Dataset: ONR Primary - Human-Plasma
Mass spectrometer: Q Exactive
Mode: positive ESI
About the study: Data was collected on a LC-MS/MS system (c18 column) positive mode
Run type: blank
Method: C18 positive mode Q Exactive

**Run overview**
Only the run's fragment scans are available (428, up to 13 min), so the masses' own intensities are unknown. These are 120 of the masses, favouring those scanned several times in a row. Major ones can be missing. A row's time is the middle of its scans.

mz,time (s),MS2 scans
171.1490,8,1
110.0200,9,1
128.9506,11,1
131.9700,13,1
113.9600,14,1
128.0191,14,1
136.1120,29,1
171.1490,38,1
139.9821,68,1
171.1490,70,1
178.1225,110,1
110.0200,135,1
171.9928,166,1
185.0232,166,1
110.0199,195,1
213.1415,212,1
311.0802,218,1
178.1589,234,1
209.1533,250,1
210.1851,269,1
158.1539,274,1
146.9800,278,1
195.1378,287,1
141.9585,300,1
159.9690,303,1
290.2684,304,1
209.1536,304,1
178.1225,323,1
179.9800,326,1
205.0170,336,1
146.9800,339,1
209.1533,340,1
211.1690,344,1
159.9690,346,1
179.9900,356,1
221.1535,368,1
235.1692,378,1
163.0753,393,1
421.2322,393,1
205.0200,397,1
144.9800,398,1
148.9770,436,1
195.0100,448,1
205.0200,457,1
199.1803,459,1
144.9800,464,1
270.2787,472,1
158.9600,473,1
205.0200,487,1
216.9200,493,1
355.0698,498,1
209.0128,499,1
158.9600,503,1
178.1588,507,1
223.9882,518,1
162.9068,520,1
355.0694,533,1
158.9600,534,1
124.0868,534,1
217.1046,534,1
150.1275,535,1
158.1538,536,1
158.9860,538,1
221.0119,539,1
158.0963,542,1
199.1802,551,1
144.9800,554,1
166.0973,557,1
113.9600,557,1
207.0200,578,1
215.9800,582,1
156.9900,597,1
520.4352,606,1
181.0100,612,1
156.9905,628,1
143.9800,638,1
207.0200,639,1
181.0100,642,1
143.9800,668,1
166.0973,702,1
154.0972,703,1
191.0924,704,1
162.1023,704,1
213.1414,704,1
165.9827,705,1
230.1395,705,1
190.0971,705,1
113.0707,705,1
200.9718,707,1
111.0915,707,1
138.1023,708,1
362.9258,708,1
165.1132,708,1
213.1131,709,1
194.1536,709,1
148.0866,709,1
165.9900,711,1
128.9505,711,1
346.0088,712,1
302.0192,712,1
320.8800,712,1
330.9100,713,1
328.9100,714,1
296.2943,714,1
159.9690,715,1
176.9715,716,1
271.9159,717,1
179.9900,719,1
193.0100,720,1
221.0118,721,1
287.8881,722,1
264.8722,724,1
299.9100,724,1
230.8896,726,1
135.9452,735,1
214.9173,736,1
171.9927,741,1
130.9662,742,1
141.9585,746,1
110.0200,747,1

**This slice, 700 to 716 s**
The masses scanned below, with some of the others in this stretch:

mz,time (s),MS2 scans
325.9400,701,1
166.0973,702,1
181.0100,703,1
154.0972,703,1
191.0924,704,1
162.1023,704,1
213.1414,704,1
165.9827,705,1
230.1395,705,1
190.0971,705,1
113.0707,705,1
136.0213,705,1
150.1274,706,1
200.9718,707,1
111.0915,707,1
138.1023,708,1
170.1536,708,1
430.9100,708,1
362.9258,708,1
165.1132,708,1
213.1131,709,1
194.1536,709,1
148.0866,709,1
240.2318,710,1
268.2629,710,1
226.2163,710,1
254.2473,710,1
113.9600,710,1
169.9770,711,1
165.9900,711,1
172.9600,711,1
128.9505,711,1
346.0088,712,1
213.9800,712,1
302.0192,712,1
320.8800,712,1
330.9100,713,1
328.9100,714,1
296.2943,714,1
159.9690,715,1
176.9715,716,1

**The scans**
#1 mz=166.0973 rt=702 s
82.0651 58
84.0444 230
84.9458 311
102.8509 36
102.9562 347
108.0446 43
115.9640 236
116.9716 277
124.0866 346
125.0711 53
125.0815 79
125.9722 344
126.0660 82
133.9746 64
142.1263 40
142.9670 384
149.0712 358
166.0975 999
Ion formula C8H12N3O+; adduct and structure open.

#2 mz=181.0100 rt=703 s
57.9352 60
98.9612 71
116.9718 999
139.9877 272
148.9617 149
Likely inorganic or metal-containing ion. (p = 0.80)

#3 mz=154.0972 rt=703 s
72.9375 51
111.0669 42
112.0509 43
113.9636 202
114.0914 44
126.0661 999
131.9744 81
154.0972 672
C7H12N3O+; most likely C7H11N3O as [M+H]+. No structure assigned. (p = 0.80).
Peak assignments: 112.0509 C4H6N3O+ | 114.0914 C6H12NO+ | 126.0661 C5H8N3O+ | 154.0972 precursor
Possible structures for C7H11N3O [M+H]+ (probability): 4-ethoxy-6-methylpyrimidin-2-amine, CCOc1cc(C)nc(N)n1, p=0.12 | not listed, p=0.88

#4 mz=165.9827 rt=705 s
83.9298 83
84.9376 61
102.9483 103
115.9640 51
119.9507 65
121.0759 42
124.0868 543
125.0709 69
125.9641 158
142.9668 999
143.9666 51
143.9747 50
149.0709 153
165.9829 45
Likely inorganic or metal-containing ion. A better scan would help confirm this. (p = 0.78)

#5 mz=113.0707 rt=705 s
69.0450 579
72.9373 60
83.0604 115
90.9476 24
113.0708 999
Tentatively OCCn1ccnc1 (C5H8N2O, [M+H]+). (p = 0.57). Class: Azoles.
Peak assignments: 69.0450 C3H5N2+ | 83.0604 C4H7N2+ | 113.0708 precursor
Possible structures for C5H8N2O [M+H]+ (probability): OCCn1ccnc1, p=0.57 | not listed, p=0.43

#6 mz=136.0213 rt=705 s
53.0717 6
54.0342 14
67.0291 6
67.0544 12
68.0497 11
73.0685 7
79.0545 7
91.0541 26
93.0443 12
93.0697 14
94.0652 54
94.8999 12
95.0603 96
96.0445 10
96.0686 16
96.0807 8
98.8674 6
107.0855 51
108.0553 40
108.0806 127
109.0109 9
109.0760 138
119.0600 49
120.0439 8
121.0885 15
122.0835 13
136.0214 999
Ion formula probably C7H6NS+. The call may need more than this one scan.

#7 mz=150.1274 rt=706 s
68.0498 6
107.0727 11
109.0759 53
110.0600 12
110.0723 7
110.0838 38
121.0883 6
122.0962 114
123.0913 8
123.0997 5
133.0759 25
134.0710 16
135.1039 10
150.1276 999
Ion formula C10H16N+; adduct and structure open.

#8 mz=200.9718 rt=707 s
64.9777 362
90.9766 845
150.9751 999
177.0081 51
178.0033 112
Likely inorganic or metal-containing ion. (p = 0.80)

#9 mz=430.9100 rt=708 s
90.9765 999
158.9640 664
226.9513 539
Likely salt cluster ion. (p = 0.80)

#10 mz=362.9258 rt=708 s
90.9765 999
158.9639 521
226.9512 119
Likely salt cluster ion. (p = 0.94)

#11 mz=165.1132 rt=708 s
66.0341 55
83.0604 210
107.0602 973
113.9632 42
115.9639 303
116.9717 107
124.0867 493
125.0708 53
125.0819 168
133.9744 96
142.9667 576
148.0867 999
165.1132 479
Ion formula probably C8H13N4+. (p = 0.80).
Peak assignments: 66.0341 C4H4N+ | 83.0604 C4H7N2+ | 107.0602 C6H7N2+ | 124.0867 C6H10N3+ | 125.0819 C5H9N4+ | 148.0867 C8H10N3+ | 165.1132 precursor

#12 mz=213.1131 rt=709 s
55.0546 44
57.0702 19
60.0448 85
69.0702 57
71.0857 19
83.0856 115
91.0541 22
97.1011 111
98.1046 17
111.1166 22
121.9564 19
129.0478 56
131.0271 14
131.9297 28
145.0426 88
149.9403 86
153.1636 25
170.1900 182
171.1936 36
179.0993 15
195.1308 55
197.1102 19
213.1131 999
Likely inorganic or metal-containing ion. A better scan would help confirm this. (p = 0.78)

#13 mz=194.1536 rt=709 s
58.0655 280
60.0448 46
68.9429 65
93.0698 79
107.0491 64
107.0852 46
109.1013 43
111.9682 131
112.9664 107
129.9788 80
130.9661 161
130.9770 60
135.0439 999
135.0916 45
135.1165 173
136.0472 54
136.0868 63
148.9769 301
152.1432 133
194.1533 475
C12H20NO+; most likely C12H19NO as [M+H]+. No structure assigned.

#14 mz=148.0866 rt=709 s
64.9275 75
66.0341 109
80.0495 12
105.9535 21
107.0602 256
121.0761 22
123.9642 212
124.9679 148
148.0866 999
Ion formula C8H10N3+; adduct and structure open.

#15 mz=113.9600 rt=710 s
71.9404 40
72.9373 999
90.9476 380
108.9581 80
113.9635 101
Likely inorganic or metal-containing ion. (p = 0.80)

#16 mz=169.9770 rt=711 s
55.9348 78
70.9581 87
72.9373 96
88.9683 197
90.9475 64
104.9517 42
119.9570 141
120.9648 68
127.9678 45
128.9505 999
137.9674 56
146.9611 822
Likely inorganic or metal-containing ion. (p = 0.80)

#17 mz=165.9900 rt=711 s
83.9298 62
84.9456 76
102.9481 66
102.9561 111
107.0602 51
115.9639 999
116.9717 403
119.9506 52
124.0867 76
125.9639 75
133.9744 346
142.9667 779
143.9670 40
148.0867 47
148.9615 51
Likely inorganic or metal-containing ion. (p = 0.80)

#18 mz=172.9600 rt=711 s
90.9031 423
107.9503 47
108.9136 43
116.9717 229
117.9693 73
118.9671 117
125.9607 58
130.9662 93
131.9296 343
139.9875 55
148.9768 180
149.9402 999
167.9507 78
Likely inorganic or metal-containing ion. (p = 0.80)

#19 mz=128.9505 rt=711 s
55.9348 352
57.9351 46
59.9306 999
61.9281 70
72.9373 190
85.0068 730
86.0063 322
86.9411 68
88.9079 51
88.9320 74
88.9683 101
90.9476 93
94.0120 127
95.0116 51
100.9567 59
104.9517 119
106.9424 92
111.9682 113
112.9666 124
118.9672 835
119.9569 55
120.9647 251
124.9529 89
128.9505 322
Likely inorganic or metal-containing ion. (p = 0.80)

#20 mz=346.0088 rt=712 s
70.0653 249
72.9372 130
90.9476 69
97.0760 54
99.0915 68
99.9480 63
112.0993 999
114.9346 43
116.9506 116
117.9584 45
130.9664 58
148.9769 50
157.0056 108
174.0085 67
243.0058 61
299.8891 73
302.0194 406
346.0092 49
Probably not a sample metabolite as such: iron adduct ion, FeC10H14N2O8+. (p = 0.67)

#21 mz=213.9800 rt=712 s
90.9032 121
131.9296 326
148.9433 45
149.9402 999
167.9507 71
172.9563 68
Likely inorganic or metal-containing ion. (p = 0.80)

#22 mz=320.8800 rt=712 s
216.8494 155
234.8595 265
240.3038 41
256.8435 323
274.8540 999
Likely inorganic or metal-containing ion. (p = 0.65)

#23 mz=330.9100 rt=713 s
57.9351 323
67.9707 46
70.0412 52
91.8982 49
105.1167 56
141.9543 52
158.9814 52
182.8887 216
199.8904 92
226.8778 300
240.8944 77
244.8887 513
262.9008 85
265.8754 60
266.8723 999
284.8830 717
Likely inorganic or metal-containing ion. (p = 0.80)

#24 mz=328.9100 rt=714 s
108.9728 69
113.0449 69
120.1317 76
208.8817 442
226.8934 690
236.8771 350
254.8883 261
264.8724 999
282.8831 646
Likely inorganic or metal-containing ion. (p = 0.80)

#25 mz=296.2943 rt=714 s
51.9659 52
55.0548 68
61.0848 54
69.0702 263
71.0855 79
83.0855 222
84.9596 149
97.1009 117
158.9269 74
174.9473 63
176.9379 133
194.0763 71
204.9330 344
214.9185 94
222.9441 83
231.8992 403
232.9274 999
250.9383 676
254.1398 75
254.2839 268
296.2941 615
Likely inorganic or metal-containing ion. (p = 0.80)

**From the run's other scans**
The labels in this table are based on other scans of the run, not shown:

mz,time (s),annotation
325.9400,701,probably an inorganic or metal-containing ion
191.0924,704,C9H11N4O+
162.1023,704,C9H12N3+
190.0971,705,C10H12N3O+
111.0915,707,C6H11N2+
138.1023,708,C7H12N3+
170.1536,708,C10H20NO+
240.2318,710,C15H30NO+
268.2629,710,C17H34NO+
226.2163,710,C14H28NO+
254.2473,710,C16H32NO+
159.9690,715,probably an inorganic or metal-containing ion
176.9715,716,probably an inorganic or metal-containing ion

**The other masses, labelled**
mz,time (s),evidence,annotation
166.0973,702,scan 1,probably C8H12N3O+
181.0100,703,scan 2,probably an inorganic or metal-containing ion
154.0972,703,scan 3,probably C7H11N3O [M+H]+
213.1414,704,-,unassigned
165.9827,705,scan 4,probably an inorganic or metal-containing ion
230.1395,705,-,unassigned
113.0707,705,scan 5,"tentatively OCCn1ccnc1, C5H8N2O [M+H]+"
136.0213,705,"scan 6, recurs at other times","tentatively C7H6NS+ (perhaps background, or a peak's tail)"
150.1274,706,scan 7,probably C10H16N+
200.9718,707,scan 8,probably an inorganic or metal-containing ion
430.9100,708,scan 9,probably a salt cluster ion
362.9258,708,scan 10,probably a salt cluster ion
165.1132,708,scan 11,tentatively C8H13N4+
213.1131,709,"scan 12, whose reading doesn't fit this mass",unassigned
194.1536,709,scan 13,probably C12H19NO [M+H]+
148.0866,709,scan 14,probably C8H10N3+
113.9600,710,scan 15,probably an inorganic or metal-containing ion
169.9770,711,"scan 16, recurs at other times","probably an inorganic or metal-containing ion (perhaps background, or a peak's tail)"
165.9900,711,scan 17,probably an inorganic or metal-containing ion
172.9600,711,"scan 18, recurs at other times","probably an inorganic or metal-containing ion (perhaps background, or a peak's tail)"
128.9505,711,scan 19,probably an inorganic or metal-containing ion
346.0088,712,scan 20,probably an iron adduct ion
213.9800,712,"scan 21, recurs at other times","probably an inorganic or metal-containing ion (perhaps background, or a peak's tail)"
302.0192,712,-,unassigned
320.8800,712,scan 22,probably an inorganic or metal-containing ion
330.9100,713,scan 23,probably an inorganic or metal-containing ion
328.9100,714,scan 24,probably an inorganic or metal-containing ion
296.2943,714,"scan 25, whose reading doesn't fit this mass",unassigned